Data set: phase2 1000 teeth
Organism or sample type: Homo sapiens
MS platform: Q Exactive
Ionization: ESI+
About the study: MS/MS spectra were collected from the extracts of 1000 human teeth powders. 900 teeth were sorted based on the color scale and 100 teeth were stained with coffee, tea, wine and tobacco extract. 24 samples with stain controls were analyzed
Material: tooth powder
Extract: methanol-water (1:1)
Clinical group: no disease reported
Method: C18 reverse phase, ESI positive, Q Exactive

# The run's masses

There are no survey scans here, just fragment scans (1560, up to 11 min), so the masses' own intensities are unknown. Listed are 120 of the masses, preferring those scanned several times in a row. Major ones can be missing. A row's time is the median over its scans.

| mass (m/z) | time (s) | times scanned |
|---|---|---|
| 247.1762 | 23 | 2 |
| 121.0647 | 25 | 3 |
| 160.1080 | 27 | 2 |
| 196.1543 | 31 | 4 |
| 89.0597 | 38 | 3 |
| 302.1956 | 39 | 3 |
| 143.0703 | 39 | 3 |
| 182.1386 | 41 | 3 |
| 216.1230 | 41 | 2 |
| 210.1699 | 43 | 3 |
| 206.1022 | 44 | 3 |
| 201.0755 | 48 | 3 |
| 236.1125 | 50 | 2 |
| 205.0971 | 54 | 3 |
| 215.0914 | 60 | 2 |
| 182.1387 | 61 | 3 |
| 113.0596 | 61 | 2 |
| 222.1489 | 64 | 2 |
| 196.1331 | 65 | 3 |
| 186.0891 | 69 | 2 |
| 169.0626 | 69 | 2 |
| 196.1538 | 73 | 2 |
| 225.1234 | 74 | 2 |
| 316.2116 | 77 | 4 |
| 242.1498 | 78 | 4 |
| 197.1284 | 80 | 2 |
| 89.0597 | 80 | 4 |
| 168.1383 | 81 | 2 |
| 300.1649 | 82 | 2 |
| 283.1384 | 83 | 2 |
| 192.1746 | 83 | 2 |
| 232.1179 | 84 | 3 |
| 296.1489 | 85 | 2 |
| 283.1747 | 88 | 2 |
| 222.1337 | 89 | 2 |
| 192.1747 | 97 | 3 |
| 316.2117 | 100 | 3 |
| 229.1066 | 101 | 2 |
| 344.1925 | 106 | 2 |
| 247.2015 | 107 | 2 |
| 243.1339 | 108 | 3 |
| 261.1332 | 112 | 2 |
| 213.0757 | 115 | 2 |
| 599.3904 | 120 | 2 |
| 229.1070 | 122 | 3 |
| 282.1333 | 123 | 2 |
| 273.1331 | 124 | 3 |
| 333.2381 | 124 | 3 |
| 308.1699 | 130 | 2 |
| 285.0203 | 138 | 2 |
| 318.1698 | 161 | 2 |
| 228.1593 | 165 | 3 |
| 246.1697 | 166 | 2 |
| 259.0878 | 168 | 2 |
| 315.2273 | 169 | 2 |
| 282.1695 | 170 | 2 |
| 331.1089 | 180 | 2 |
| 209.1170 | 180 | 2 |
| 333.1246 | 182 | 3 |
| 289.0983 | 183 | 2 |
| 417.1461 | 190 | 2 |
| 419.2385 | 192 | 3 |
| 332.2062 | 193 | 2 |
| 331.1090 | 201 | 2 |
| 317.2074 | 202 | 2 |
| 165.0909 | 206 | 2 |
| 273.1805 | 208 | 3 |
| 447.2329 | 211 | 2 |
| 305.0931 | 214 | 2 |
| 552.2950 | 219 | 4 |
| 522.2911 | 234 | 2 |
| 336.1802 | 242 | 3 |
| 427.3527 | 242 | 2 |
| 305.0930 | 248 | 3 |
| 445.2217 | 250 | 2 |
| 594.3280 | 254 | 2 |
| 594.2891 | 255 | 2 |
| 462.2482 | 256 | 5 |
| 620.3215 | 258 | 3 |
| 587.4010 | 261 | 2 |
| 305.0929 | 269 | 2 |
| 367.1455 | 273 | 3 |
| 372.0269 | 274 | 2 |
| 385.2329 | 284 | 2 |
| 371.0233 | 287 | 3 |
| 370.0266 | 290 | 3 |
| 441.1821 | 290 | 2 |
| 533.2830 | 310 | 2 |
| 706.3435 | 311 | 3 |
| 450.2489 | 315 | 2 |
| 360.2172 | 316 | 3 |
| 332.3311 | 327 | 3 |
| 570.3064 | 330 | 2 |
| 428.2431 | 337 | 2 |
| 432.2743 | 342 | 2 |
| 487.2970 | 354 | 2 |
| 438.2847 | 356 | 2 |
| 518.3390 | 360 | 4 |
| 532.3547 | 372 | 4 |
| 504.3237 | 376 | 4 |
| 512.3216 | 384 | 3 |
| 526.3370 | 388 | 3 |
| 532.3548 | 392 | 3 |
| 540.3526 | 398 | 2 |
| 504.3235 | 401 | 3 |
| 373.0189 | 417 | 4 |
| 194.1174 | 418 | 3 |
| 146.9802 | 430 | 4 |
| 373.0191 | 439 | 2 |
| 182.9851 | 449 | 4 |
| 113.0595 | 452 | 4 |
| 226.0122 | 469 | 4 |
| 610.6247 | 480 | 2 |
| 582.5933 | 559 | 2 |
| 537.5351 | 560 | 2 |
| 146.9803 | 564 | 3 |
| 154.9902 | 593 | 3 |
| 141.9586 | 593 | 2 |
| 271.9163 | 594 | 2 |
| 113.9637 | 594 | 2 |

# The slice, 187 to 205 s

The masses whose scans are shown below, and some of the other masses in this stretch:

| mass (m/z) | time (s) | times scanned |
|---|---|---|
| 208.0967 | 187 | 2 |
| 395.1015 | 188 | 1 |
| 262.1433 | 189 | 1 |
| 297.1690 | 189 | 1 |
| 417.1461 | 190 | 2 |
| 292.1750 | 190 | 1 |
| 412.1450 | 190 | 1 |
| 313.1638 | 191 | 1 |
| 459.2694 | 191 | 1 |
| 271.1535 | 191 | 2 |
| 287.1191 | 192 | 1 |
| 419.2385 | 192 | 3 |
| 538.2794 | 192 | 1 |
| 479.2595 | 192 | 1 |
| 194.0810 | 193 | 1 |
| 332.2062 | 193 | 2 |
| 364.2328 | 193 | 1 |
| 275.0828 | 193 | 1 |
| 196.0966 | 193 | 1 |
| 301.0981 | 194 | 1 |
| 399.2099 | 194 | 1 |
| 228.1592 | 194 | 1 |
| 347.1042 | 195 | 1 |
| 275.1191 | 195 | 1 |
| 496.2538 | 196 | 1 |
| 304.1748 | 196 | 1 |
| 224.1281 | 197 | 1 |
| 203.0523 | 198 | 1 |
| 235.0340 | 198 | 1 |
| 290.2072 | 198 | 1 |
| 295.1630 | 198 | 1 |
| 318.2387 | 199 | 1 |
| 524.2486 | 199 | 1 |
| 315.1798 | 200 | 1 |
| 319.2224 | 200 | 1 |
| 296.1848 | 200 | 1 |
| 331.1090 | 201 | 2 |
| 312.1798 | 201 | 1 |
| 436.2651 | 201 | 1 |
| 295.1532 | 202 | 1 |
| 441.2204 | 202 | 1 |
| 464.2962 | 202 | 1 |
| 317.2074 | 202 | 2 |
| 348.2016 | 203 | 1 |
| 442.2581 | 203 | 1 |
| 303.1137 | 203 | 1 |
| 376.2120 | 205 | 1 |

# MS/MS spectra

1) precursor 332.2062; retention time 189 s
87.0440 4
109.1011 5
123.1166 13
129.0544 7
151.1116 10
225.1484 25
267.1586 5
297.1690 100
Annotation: Composition C16H30NO6+; not identified further. (p = 1.00).
Annotated peaks: 109.1011 C8H13+; 123.1166 C9H15+; 129.0544 C6H9O3+; 151.1116 C10H15O+; 225.1484 C13H21O3+; 267.1586 C15H23O4+; 297.1690 C16H25O5+

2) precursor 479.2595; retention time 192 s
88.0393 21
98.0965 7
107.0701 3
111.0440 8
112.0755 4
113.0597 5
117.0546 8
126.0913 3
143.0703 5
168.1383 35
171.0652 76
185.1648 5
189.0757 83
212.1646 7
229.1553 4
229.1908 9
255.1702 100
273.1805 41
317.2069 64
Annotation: Likely formula C21H38N2O10 ([M+H]+, ion C21H39N2O10+). (p = 0.79).
Annotated peaks: 88.0393 C3H6NO2+; 98.0965 C6H12N+; 111.0440 C6H7O2+; 113.0597 C6H9O2+; 117.0546 C5H9O3+; 143.0703 C7H11O3+; 168.1383 C10H18NO+; 171.0652 C8H11O4+; 185.1648 C10H21N2O+; 189.0757 C8H13O5+; 212.1646 C12H22NO2+; 229.1908 C12H25N2O2+; 255.1702 C13H23N2O3+; 273.1805 C13H25N2O4+; 317.2069 C15H29N2O5+

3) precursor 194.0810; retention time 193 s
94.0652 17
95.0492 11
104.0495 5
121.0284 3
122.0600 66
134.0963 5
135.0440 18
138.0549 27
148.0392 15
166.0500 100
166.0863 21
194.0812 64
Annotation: Likely formula C10H11NO3 ([M+H]+, ion C10H12NO3+). (p = 0.91).
Annotated peaks: 94.0652 C6H8N+; 95.0492 C6H7O+; 104.0495 C7H6N+; 122.0600 C7H8NO+; 135.0440 C8H7O2+; 138.0549 C7H8NO2+; 148.0392 C8H6NO2+; 166.0500 C8H8NO3+; 166.0863 C9H12NO2+; 194.0812 precursor

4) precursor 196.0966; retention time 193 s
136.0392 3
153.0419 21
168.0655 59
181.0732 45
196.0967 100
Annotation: Composition C10H14NO3+; not identified further. (p = 1.00).
Annotated peaks: 136.0392 C7H6NO2+; 153.0419 C7H7NO3+•; 168.0655 C8H10NO3+; 181.0732 C9H11NO3+•; 196.0967 precursor

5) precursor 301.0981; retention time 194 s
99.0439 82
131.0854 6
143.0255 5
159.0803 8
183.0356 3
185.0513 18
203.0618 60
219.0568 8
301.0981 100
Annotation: The ion is best explained as C16H14FN2O3+.
Annotated peaks: 99.0439 C5H7O2+; 131.0854 C10H11+; 143.0255 C5H4FN2O2+; 159.0803 C11H11O+; 185.0513 C11H6FN2+; 203.0618 C11H8FN2O+; 219.0568 C11H8FN2O2+; 301.0981 precursor

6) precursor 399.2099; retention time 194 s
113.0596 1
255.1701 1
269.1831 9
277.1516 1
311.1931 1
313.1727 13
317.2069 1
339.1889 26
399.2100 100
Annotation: Likely formula C17H32N2O7 ([M+Na]+, ion C17H32N2NaO7+). (p = 0.93). Likely class: Carboxylic acids and derivatives.
Annotated peaks: 269.1831 C12H26N2NaO3+; 277.1516 C13H22N2NaO3+; 311.1931 C14H28N2NaO4+; 313.1727 C13H26N2NaO5+; 339.1889 C15H28N2NaO5+; 399.2100 precursor

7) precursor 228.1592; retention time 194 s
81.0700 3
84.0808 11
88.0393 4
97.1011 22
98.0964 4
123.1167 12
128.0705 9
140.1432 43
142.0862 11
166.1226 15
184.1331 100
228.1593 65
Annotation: Composition C12H22NO3+; not identified further. (p = 0.99).
Annotated peaks: 84.0808 C5H10N+; 97.1011 C7H13+; 123.1167 C9H15+; 128.0705 C6H10NO2+; 140.1432 C9H18N+; 142.0862 C7H12NO2+; 166.1226 C10H16NO+; 184.1331 C10H18NO2+; 228.1593 precursor

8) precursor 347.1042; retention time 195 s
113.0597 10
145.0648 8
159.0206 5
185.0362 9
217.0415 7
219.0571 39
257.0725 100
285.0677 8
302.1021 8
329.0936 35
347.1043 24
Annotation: Losses from the precursor: H2O to 329.0936. By mass alone: 113.0597 C6H9O2+. Formula candidates: C18H20O5P+ 0.28; C19H20ClO4+ 0.17.

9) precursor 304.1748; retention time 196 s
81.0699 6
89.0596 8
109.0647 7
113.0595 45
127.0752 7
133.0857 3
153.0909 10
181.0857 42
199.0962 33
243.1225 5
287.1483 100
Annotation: Ion formula probably C14H26NO6+. (p = 0.62).
Annotated peaks: 81.0699 C6H9+; 89.0596 C4H9O2+; 109.0647 C7H9O+; 113.0595 C6H9O2+; 127.0752 C7H11O2+; 153.0909 C9H13O2+; 199.0962 C10H15O4+; 243.1225 C12H19O5+; 287.1483 C14H23O6+

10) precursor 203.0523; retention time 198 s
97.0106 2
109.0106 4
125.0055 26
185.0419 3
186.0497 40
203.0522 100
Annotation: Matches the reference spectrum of Diphenylsulfoxide. Formula C12H10OS, ion [M+H]+, structure O=S(c1ccccc1)c1ccccc1.
Annotated peaks: 97.0106 C5H5S+; 109.0106 C6H5S+; 125.0055 C6H5OS+ (*S(=O)c1ccccc1); 185.0419 C12H9S+; 186.0497 C12H10S+•; 203.0522 precursor

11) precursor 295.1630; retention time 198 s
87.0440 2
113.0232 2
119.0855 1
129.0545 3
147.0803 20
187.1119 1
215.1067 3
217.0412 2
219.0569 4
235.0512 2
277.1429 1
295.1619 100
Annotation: Composition C13H24N2NaO4+; not identified further. This ion alone may not settle the call. (p = 0.94).
Annotated peaks: 87.0440 C4H7O2+; 113.0232 C5H5O3+; 129.0545 C6H9O3+; 147.0803 C10H11O+; 295.1619 precursor

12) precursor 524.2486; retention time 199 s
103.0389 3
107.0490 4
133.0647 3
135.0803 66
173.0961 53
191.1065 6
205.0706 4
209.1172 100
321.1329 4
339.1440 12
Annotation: Likely formula C26H34O10 ([M+NH4]+, ion C26H38NO10+). (p = 0.97). Likely class: Benzene and substituted derivatives.
Annotated peaks: 135.0803 C9H11O+; 173.0961 C12H13O+; 191.1065 C12H15O2+; 205.0706 C8H13O6+; 209.1172 C12H17O3+; 321.1329 C17H21O6+; 339.1440 C17H23O7+

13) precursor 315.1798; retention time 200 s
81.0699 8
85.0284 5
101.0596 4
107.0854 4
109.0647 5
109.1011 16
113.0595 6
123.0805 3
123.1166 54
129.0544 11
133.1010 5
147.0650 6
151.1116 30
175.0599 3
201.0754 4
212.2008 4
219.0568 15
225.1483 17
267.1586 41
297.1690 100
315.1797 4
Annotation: Composition C16H27O6+; not identified further. (p = 0.93).
Annotated peaks: 81.0699 C6H9+; 85.0284 C4H5O2+; 107.0854 C8H11+; 109.0647 C7H9O+; 109.1011 C8H13+; 113.0595 C6H9O2+; 123.1166 C9H15+; 129.0544 C6H9O3+; 133.1010 C10H13+; 147.0650 C6H11O4+; 151.1116 C10H15O+; 225.1483 C13H21O3+; 267.1586 C15H23O4+; 297.1690 C16H25O5+; 315.1797 precursor

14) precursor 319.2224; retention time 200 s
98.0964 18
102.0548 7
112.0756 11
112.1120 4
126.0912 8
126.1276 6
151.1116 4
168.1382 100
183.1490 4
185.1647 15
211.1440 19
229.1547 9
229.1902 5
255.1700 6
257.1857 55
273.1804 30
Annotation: Likely formula C15H30N2O5 ([M+H]+, ion C15H31N2O5+). (p = 0.95).
Annotated peaks: 98.0964 C6H12N+; 102.0548 C4H8NO2+; 112.0756 C6H10NO+; 112.1120 C7H14N+; 126.0912 C7H12NO+; 126.1276 C8H16N+; 168.1382 C10H18NO+; 183.1490 C10H19N2O+; 185.1647 C10H21N2O+; 229.1547 C11H21N2O3+; 229.1902 C12H25N2O2+; 255.1700 C13H23N2O3+; 257.1857 C13H25N2O3+; 273.1804 C13H25N2O4+

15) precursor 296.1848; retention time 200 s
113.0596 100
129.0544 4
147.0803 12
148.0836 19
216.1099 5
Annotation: Ion formula probably C16H26NO4+. (p = 0.68).
Annotated peaks: 113.0596 C6H9O2+; 147.0803 C10H11O+

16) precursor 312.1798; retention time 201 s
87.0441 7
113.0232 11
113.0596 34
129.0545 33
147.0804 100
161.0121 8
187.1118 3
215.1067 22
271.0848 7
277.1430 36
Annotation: Ion formula probably C16H26NO5+. (p = 0.83).
Annotated peaks: 87.0441 C4H7O2+; 113.0232 C5H5O3+; 113.0596 C6H9O2+; 129.0545 C6H9O3+; 147.0804 C10H11O+; 215.1067 C14H15O2+; 277.1430 C16H21O4+

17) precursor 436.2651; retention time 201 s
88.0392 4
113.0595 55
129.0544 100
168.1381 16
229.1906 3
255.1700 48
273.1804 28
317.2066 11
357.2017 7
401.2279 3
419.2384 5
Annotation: Composition C19H38N3O8+; not identified further. (p = 0.99).
Annotated peaks: 88.0392 C3H6NO2+; 113.0595 C6H9O2+; 129.0544 C6H9O3+; 168.1381 C10H18NO+; 255.1700 C13H23N2O3+; 273.1804 C13H25N2O4+; 317.2066 C15H29N2O5+; 357.2017 C17H29N2O6+; 419.2384 C19H35N2O8+

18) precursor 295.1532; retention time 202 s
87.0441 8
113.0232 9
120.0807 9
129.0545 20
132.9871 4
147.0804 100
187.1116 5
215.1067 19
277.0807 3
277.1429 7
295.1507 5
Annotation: Likely formula C16H22O5 ([M+H]+, ion C16H23O5+). (p = 0.86).
Annotated peaks: 87.0441 C4H7O2+; 113.0232 C5H5O3+; 129.0545 C6H9O3+; 147.0804 C10H11O+; 187.1116 C13H15O+; 215.1067 C14H15O2+; 277.1429 C16H21O4+; 295.1507 precursor

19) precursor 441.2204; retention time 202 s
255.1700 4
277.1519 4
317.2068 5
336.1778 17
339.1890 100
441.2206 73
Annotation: Likely formula C19H34N2O8 ([M+Na]+, ion C19H34N2NaO8+). (p = 0.96).
Annotated peaks: 255.1700 C13H23N2O3+; 317.2068 C15H29N2O5+; 336.1778 C16H27NNaO5+; 339.1890 C15H28N2NaO5+; 441.2206 precursor

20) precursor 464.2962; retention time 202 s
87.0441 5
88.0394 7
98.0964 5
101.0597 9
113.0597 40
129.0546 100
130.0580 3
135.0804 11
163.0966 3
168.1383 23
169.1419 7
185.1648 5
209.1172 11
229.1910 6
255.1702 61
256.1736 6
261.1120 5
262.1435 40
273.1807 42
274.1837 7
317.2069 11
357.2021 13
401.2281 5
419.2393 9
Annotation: By mass alone: 168.1383 C10H18NO+, 135.0804 C9H11O+, 129.0546 C6H9O3+, 113.0597 C6H9O2+, 101.0597 C5H9O2+, 88.0394 C3H6NO2+, 87.0441 C4H7O2+.

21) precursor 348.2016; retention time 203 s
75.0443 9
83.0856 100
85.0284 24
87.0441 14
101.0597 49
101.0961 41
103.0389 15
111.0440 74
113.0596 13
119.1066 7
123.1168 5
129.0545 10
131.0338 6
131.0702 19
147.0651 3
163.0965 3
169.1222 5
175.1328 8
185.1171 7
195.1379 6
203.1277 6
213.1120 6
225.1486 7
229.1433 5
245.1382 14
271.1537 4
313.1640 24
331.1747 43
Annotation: Likely formula C16H26O7 ([M+NH4]+, ion C16H30NO7+). (p = 0.92).
Annotated peaks: 75.0443 C3H7O2+; 83.0856 C6H11+; 85.0284 C4H5O2+; 87.0441 C4H7O2+; 101.0597 C5H9O2+; 101.0961 C6H13O+; 103.0389 C4H7O3+; 111.0440 C6H7O2+; 113.0596 C6H9O2+; 119.1066 C6H15O2+; 123.1168 C9H15+; 129.0545 C6H9O3+; 131.0338 C5H7O4+; 131.0702 C6H11O3+; 169.1222 C10H17O2+; 175.1328 C9H19O3+; 185.1171 C10H17O3+; 195.1379 C12H19O2+; 203.1277 C10H19O4+; 213.1120 C11H17O4+; 225.1486 C13H21O3+; 229.1433 C12H21O4+; 245.1382 C12H21O5+; 271.1537 C14H23O5+; 313.1640 C16H25O6+; 331.1747 C16H27O7+

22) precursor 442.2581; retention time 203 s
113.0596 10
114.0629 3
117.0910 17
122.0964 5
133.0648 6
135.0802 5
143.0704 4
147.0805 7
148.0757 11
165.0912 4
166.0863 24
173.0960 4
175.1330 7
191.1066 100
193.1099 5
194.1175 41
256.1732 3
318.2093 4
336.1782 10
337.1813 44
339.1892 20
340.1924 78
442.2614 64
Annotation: Ion formula probably C26H36NO5+. (p = 0.85).
Annotated peaks: 113.0596 C6H9O2+; 117.0910 C6H13O2+; 122.0964 C8H12N+; 133.0648 C9H9O+; 135.0802 C9H11O+; 143.0704 C7H11O3+; 147.0805 C10H11O+; 148.0757 C9H10NO+; 166.0863 C9H12NO2+; 175.1330 C9H19O3+; 191.1066 C12H15O2+; 194.1175 C11H16NO2+; 337.1813 C25H23N+•; 442.2614 precursor

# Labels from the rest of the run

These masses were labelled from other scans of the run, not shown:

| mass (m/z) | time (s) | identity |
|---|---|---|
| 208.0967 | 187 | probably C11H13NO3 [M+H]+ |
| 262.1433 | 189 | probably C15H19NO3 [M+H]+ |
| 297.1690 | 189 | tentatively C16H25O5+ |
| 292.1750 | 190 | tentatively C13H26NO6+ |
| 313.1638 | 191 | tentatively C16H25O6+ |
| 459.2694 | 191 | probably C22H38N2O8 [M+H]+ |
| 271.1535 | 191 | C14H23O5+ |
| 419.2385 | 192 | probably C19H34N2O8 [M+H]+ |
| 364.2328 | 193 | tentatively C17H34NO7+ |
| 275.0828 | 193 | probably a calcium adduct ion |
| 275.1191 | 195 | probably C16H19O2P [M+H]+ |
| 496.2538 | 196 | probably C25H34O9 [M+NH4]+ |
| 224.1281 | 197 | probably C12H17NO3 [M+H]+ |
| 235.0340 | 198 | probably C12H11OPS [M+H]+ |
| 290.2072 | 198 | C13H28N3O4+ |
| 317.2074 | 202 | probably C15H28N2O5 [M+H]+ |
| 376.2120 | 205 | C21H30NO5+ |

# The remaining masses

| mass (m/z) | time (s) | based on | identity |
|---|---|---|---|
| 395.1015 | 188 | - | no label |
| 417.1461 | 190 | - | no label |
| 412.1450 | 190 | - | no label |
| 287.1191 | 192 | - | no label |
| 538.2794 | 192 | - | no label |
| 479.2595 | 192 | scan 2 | probably C21H38N2O10 [M+H]+ |
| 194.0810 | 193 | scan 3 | probably C10H11NO3 [M+H]+ |
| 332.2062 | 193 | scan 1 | C16H30NO6+ |
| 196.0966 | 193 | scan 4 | C10H14NO3+ |
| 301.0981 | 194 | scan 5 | C16H14FN2O3+ |
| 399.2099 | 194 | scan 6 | probably C17H32N2O7 [M+Na]+ |
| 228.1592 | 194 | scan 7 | C12H22NO3+ |
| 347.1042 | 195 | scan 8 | no label |
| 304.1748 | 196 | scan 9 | tentatively C14H26NO6+ |
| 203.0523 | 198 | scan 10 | putatively Diphenylsulfoxide, C12H10OS [M+H]+, usually a lab contaminant |
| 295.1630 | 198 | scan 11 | probably C13H24N2NaO4+ |
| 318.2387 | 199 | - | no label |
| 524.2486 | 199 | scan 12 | probably C26H34O10 [M+NH4]+ |
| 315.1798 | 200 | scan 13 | C16H27O6+ |
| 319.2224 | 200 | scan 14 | probably C15H30N2O5 [M+H]+ |
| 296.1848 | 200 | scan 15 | tentatively C16H26NO4+ |
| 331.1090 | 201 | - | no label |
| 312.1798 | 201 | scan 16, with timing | probably [M+NH4]+ of the molecule that gives 295.1532 (C16H22O5) |
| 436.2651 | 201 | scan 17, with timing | probably [M+NH4]+ of the molecule that gives 441.2204 (C19H34N2O8) |
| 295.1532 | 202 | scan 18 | probably C16H22O5 [M+H]+ |
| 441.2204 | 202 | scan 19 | probably C19H34N2O8 [M+Na]+ |
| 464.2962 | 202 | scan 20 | no label |
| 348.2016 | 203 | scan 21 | probably C16H26O7 [M+NH4]+ |
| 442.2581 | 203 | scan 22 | tentatively C26H36NO5+ |
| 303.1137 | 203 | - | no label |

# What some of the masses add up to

- At 202 s, 2 masses probably come from one molecule, C16H22O5: 295.1532 [M+H]+ and 312.1798 [M+NH4]+.
- At 202 s, 2 masses probably come from one molecule, C19H34N2O8: 441.2204 [M+Na]+ and 436.2651 [M+NH4]+.